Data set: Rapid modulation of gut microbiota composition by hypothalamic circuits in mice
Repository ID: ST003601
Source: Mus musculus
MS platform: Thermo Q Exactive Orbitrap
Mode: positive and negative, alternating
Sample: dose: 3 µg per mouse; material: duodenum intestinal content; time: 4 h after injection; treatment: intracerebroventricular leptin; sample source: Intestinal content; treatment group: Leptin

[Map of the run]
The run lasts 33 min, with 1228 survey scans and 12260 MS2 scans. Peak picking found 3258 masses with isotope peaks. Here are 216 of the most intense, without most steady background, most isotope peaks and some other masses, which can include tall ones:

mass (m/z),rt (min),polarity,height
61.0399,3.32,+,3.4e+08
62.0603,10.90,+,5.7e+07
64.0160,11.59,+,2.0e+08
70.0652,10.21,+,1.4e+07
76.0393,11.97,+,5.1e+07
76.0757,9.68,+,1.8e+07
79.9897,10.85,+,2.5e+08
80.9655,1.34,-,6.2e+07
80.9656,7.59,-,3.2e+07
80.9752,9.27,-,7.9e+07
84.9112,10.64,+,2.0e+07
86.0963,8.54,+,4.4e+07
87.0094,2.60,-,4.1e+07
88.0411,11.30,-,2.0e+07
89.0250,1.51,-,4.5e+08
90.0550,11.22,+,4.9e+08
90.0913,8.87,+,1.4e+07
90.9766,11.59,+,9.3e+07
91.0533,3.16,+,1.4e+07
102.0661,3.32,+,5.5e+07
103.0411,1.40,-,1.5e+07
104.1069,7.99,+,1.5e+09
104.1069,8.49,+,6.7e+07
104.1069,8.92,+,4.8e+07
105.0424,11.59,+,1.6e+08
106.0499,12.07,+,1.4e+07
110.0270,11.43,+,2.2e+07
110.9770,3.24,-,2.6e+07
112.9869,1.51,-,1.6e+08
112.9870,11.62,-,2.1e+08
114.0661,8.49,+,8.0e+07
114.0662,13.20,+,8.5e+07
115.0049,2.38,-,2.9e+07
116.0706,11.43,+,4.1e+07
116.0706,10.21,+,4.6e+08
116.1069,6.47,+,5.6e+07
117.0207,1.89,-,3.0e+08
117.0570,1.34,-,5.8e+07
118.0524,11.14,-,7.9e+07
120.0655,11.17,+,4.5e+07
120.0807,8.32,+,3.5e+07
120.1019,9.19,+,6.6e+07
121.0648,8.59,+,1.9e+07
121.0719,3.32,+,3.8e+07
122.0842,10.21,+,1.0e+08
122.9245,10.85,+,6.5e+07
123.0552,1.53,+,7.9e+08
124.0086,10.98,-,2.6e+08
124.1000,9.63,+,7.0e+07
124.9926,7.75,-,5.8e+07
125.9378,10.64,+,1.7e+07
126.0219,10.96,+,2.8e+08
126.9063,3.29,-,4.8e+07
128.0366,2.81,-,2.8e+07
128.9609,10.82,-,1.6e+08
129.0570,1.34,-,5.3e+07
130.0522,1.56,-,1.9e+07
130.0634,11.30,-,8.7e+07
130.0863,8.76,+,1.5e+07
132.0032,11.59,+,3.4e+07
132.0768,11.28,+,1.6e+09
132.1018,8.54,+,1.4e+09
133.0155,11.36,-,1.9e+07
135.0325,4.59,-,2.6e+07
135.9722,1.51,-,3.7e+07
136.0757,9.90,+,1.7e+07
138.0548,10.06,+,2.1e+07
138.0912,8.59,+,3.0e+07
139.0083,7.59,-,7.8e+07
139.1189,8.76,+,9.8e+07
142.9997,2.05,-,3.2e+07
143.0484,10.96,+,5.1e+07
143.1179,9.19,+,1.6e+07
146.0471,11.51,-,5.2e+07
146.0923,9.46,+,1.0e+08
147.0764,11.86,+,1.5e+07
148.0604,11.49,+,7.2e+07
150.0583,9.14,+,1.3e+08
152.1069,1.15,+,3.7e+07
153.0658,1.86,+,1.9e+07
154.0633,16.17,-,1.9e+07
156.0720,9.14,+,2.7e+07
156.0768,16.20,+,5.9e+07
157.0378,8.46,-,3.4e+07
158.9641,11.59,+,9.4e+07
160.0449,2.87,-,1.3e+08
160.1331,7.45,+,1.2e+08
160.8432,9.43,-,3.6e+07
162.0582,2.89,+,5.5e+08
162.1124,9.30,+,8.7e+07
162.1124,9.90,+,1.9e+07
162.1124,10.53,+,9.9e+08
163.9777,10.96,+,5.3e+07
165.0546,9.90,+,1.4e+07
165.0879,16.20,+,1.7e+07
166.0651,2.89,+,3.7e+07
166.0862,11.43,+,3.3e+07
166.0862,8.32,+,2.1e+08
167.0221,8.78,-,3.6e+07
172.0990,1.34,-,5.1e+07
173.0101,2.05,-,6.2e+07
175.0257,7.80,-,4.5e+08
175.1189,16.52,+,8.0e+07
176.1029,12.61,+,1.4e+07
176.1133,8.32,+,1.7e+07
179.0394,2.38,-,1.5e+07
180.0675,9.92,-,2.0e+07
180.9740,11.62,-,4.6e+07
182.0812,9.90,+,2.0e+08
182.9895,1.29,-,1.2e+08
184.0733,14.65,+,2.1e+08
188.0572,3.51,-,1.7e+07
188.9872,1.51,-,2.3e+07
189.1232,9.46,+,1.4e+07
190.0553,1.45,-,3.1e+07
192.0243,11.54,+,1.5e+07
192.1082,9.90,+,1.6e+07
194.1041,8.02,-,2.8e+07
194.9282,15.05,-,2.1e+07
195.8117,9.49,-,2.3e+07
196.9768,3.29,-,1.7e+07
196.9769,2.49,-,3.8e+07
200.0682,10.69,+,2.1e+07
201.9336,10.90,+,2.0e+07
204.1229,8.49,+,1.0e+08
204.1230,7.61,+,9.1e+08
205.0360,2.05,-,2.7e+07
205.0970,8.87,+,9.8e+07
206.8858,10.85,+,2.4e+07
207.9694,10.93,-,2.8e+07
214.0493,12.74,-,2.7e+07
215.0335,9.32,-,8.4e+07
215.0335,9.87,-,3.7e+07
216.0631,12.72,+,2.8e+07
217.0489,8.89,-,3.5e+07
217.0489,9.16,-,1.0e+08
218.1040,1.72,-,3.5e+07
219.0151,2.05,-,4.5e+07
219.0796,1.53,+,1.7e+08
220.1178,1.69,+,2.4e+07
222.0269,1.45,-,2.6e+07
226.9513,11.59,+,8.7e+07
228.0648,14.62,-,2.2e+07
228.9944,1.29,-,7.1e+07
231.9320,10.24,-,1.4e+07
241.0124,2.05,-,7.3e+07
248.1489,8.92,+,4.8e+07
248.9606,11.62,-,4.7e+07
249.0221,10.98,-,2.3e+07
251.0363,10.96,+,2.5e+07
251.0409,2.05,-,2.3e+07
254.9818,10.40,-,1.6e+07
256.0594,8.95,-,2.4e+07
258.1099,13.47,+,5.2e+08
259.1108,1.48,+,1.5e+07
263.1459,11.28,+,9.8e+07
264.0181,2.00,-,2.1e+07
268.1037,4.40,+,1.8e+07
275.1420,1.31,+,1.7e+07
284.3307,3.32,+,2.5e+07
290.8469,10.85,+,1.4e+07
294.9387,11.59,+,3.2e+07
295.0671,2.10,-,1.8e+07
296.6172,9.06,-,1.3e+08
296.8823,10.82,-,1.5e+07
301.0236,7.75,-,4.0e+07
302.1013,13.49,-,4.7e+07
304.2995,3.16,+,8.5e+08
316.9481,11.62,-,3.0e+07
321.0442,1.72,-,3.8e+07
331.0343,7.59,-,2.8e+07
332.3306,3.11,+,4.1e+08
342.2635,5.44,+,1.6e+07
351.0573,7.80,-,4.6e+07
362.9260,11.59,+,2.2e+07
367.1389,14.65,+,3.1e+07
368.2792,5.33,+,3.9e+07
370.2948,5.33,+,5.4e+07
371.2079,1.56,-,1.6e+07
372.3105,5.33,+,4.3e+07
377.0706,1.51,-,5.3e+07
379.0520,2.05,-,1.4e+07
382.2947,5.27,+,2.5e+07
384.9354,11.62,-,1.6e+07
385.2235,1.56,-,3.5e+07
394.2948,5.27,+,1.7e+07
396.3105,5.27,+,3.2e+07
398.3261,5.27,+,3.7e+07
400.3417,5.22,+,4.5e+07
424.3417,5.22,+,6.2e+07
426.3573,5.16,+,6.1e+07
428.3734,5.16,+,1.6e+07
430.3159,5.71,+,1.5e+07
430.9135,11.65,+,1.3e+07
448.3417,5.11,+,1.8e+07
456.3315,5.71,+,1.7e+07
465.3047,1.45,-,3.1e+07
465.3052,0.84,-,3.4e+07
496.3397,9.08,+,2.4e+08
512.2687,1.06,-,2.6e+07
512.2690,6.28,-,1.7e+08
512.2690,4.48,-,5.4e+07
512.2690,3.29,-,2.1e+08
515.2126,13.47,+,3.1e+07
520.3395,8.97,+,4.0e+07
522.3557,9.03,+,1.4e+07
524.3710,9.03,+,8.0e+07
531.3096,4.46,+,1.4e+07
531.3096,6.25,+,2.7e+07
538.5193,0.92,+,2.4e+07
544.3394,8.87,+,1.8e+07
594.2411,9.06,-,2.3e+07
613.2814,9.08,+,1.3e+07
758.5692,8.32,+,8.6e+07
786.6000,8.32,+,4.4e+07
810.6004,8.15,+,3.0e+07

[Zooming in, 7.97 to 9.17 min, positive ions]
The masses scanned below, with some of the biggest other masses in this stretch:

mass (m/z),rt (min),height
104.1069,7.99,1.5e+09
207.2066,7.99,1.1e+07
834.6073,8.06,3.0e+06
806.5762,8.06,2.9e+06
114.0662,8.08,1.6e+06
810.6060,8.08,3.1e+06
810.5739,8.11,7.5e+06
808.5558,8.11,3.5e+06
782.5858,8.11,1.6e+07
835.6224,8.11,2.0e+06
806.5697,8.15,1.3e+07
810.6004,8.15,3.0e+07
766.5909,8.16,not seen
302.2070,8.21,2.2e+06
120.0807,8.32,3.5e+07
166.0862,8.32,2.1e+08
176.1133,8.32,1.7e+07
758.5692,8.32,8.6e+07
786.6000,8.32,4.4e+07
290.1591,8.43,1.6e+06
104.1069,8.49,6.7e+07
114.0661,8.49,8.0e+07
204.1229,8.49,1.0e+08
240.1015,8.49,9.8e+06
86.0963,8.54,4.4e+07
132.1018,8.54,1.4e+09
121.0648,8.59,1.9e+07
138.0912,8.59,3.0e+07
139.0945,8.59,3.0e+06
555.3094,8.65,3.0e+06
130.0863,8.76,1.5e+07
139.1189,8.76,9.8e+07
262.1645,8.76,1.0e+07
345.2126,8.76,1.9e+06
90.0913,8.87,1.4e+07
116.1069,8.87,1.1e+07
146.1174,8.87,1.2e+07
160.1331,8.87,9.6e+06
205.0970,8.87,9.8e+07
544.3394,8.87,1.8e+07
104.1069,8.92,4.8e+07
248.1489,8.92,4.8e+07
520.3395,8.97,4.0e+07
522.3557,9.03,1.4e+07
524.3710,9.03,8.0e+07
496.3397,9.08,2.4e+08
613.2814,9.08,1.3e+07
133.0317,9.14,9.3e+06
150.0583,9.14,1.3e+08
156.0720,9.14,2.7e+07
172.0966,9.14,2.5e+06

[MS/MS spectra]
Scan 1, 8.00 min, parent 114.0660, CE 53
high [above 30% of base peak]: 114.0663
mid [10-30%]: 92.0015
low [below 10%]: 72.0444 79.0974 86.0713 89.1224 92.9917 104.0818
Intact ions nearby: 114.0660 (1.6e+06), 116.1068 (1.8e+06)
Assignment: Tentative composition C4H8N3O+.

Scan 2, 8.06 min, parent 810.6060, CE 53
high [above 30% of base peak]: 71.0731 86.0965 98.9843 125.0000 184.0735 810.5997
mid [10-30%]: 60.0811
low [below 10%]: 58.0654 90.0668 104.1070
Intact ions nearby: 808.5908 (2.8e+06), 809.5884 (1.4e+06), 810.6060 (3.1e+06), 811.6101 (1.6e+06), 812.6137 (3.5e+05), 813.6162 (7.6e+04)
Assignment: Small ions: 104.1070 C5H14NO+, 86.0965 C5H12N+, 60.0811 C3H10N+. No formula scored well. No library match.

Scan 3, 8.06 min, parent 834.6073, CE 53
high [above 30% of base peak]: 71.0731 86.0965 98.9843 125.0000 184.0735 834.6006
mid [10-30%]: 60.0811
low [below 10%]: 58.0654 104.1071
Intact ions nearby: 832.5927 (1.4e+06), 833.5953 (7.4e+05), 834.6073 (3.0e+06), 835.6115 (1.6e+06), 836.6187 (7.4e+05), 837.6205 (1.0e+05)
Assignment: Small ions: 104.1071 C5H14NO+, 86.0965 C5H12N+, 60.0811 C3H10N+. No formula scored well. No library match.

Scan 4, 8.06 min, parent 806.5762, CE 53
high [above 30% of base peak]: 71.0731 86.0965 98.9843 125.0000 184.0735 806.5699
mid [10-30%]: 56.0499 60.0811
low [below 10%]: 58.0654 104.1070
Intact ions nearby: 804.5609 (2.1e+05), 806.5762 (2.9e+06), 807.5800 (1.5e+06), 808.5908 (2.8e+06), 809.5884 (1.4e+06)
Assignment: Small ions: 104.1070 C5H14NO+, 86.0965 C5H12N+, 60.0811 C3H10N+, 58.0654 C3H8N+, 56.0499 C3H6N+. No formula scored well. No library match.

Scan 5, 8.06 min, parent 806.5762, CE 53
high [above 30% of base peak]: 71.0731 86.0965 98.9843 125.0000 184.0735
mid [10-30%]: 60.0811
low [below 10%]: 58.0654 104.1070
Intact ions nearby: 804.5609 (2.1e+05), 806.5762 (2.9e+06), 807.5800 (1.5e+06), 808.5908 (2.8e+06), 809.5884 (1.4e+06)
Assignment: Small ions: 104.1070 C5H14NO+, 86.0965 C5H12N+, 60.0811 C3H10N+. No formula scored well. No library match.

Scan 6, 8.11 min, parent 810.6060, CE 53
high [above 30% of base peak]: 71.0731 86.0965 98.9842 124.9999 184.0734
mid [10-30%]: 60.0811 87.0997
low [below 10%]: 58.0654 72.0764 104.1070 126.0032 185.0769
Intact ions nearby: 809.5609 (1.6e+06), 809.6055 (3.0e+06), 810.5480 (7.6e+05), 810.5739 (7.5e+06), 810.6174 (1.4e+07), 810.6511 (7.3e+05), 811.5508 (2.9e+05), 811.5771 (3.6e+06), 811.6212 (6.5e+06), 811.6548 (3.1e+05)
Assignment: Small ions: 104.1070 C5H14NO+, 86.0965 C5H12N+, 60.0811 C3H10N+, 58.0654 C3H8N+. No formula scored well. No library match.

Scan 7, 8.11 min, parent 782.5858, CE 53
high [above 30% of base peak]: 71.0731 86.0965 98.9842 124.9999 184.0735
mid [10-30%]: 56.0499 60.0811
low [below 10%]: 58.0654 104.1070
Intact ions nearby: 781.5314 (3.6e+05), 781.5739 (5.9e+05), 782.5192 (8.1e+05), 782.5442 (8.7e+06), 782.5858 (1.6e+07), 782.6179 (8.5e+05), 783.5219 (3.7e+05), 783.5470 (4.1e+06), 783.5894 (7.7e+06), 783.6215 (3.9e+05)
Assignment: Small ions: 104.1070 C5H14NO+, 86.0965 C5H12N+, 60.0811 C3H10N+, 58.0654 C3H8N+, 56.0499 C3H6N+. No formula scored well. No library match.

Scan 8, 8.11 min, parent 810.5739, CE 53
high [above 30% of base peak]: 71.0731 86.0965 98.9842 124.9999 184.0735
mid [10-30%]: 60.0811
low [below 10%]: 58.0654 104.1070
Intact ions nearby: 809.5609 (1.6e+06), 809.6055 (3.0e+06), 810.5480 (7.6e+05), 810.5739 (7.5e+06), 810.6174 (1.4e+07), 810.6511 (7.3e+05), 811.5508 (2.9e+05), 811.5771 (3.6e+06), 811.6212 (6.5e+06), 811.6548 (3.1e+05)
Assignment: Small ions: 104.1070 C5H14NO+, 86.0965 C5H12N+, 60.0811 C3H10N+. No formula scored well. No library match. The spectrum may be mixed.

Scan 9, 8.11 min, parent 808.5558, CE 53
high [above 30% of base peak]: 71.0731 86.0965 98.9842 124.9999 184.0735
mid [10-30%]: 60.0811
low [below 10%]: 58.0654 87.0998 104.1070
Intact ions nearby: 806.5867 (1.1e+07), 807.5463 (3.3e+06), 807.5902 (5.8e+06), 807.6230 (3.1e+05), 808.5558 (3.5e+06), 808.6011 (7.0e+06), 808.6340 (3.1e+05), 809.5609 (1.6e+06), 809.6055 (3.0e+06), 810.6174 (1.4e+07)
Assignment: Small ions: 104.1070 C5H14NO+, 86.0965 C5H12N+, 60.0811 C3H10N+, 58.0654 C3H8N+. No formula scored well. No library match. The spectrum may be mixed.

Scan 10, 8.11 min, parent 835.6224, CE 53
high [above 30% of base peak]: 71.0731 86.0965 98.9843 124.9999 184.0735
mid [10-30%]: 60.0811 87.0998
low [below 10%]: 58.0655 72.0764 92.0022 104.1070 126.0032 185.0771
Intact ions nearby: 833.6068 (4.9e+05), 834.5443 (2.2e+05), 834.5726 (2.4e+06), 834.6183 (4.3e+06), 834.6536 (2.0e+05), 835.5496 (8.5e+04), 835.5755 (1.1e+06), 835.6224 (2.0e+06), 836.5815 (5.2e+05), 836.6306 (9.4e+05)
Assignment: Small ions: 104.1070 C5H14NO+, 86.0965 C5H12N+, 60.0811 C3H10N+. No formula scored well. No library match.

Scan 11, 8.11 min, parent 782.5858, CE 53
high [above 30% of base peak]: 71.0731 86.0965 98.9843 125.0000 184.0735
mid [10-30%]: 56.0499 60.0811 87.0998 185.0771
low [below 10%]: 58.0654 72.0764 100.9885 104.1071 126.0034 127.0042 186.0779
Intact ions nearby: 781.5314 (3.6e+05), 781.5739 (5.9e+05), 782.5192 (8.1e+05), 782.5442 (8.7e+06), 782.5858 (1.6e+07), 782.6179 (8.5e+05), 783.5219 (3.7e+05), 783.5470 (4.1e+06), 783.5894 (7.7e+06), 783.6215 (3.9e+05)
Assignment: Small ions: 104.1071 C5H14NO+, 86.0965 C5H12N+, 60.0811 C3H10N+, 58.0654 C3H8N+, 56.0499 C3H6N+. No formula scored well. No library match.

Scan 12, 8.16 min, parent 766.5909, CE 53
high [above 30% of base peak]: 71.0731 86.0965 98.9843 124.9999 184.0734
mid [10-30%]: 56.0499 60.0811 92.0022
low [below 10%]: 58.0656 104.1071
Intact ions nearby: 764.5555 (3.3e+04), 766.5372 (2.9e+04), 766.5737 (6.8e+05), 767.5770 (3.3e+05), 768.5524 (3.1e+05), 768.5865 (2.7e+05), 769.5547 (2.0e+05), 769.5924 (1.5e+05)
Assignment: Small ions: 104.1071 C5H14NO+, 86.0965 C5H12N+, 60.0811 C3H10N+, 56.0499 C3H6N+. No formula scored well. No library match.

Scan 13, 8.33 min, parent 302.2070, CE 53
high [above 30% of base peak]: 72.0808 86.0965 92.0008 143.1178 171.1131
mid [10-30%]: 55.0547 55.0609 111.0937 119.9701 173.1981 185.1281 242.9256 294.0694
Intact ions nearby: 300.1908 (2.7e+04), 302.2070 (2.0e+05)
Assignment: Likely formula C14H27N3O4 ([M+H]+, ion C14H28N3O4+). This scan alone may not settle the call.
Peaks: 185.1281 C9H17N2O2+; 171.1131 C8H15N2O2+; 143.1178 C7H15N2O+; 92.0008 C4N2O+•; 86.0965 C5H12N+; 72.0808 C4H10N+; 55.0547 C4H7+

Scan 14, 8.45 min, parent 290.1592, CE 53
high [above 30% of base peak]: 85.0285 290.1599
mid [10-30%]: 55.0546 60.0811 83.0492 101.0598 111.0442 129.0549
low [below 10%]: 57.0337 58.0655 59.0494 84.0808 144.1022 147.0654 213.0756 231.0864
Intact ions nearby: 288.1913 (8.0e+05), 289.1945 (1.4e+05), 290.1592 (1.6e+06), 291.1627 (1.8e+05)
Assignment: C13H23NO6, seen as [M+H]+: CAR 6:1;O2. Only the carbons, unsaturation and extra oxygens of the chain are known. Class: acylcarnitine.
Peaks: 290.1599 precursor; 144.1022 C7H14NO2+; 129.0549 C6H9O3+; 111.0442 C6H7O2+; 101.0598 C5H9O2+; 85.0285 C4H5O2+; 84.0808 C5H10N+; 83.0492 C5H7O+; 60.0811 C3H10N+; 59.0494 C3H7O+; 58.0655 C3H8N+; 57.0337 C3H5O+; 55.0546 C4H7+

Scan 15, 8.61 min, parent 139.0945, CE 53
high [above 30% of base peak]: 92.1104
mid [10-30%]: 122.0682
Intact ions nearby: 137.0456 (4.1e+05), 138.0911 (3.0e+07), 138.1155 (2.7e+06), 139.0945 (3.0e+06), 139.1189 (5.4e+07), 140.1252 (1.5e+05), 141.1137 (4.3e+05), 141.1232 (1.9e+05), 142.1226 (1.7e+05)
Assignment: Tentative composition C8H12NO+. What was isolated is the M+1 isotope of that ion. The spectrum may be mixed.

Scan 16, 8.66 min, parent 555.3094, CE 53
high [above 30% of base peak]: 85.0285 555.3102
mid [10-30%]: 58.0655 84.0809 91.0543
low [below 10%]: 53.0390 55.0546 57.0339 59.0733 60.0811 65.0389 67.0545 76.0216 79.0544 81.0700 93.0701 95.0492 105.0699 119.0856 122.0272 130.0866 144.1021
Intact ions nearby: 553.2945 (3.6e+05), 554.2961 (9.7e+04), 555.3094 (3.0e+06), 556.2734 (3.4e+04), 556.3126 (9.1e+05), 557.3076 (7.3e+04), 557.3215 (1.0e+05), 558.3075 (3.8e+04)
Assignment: Small ions: 144.1021 C7H14NO2+, 105.0699 C8H9+, 95.0492 C6H7O+, 91.0543 C7H7+, 85.0285 C4H5O2+, 84.0809 C5H10N+, 79.0544 C6H7+, 67.0545 C5H7+, 60.0811 C3H10N+, 58.0655 C3H8N+, 57.0339 C3H5O+. No formula scored well. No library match.

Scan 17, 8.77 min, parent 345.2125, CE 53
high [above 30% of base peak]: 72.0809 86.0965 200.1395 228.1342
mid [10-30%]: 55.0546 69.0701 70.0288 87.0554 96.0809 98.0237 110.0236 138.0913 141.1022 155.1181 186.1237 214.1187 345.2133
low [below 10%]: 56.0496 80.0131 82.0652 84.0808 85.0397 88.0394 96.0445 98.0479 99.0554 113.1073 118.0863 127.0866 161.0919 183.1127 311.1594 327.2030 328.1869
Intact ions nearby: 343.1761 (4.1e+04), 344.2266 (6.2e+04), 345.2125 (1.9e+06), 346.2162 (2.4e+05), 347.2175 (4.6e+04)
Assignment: [M+H]+ of C15H28N4O5; a weak lead is Ile-Asn-Val, CCC(C)C(N)C(=O)NC(CC(N)=O)C(=O)NC(C(=O)O)C(C)C or something close to it.
Peaks: 345.2133 precursor; 328.1869 C15H26N3O5+ (NH3 lost); 228.1342 C10H18N3O3+; 214.1187 C9H16N3O3+; 200.1395 C9H18N3O2+; 186.1237 C8H16N3O2+; 183.1127 C9H15N2O2+; 155.1181 C8H15N2O+; 141.1022 C7H13N2O+; 138.0913 C8H12NO+; 127.0866 C6H11N2O+; 118.0863 C5H12NO2+; 113.1073 C6H13N2+; 110.0236 C5H4NO2+; 98.0237 C4H4NO2+; 96.0809 C6H10N+; 96.0445 C5H6NO+; 87.0554 C3H7N2O+; 86.0965 C5H12N+; 85.0397 C3H5N2O+; 84.0808 C5H10N+; 80.0131 C4H2NO+; 72.0809 C4H10N+; 70.0288 C3H4NO+; 69.0701 C5H9+; 55.0546 C4H7+
Chance of each structure for C15H28N4O5 [M+H]+: Ile-Asn-Val, CCC(C)C(N)C(=O)NC(CC(N)=O)C(=O)NC(C(=O)O)C(C)C (38%); Leu-Asn-Val, CC(C)CC(N)C(=O)NC(CC(N)=O)C(=O)NC(C(=O)O)C(C)C (7%); other (55%)

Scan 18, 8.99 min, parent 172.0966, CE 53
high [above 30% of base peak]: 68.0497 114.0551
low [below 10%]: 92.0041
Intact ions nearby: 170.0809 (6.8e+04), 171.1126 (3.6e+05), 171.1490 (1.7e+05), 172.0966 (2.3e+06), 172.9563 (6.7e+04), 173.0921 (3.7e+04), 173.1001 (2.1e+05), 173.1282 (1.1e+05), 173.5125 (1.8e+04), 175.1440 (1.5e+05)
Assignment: Likely formula C8H13NO3 ([M+H]+, ion C8H14NO3+). Likely class: Carboxylic acids and derivatives.
Peaks: 114.0551 C5H8NO2+ (C3H6O lost); 68.0497 C4H6N+
Chance of each structure for C8H13NO3 [M+H]+: CC(=O)CC1CCC(C(=O)O)N1 (in silico) (22%); other (78%)

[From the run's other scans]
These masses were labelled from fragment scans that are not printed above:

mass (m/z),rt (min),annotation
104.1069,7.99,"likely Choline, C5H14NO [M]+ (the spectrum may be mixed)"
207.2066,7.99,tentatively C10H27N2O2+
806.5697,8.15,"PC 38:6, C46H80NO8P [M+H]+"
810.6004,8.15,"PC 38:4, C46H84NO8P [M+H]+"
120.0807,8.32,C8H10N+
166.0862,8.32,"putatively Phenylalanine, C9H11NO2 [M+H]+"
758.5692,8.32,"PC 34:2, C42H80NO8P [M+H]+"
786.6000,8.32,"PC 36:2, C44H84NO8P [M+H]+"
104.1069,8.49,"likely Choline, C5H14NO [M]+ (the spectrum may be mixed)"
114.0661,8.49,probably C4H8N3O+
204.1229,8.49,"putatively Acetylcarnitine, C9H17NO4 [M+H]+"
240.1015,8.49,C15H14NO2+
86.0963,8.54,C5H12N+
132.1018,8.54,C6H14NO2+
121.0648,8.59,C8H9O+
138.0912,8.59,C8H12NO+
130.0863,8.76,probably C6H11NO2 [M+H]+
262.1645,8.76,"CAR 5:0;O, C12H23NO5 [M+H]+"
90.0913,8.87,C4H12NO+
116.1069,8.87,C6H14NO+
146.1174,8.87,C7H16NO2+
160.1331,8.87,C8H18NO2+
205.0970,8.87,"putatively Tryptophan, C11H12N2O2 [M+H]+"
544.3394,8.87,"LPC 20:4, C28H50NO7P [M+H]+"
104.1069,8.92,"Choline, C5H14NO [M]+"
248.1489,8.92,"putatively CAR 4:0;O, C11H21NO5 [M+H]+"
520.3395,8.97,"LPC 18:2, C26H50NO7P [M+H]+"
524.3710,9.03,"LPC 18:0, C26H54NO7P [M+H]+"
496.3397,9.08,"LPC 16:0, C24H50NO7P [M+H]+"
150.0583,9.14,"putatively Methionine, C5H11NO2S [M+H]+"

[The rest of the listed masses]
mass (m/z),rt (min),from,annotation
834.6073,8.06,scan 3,no label
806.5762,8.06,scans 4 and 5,no label
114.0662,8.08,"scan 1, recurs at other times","tentatively C4H8N3O+ (perhaps background, or a peak's tail)"
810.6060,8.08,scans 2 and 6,no label
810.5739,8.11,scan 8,no label
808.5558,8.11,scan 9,no label
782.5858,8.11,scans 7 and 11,no label
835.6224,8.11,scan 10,no label
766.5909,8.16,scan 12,no label
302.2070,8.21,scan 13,probably C14H27N3O4 [M+H]+
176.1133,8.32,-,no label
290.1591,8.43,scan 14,"putatively CAR 6:1;O2, C13H23NO6 [M+H]+"
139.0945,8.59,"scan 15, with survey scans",probably an isotope peak of 138.0912
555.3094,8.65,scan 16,no label
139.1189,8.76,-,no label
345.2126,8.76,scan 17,"tentatively Ile-Asn-Val or an isomer, C15H28N4O5 [M+H]+"
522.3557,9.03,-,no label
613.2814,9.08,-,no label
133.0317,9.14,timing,probably [M+H-NH3]+ of the molecule that gives 150.0583 (putatively Methionine)
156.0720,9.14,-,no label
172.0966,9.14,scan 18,probably C8H13NO3 [M+H]+

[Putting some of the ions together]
- At 9.14 min, 2 masses probably come from one molecule, putatively Methionine (C5H11NO2S): 150.0583 [M+H]+ and 133.0317 [M+H-NH3]+.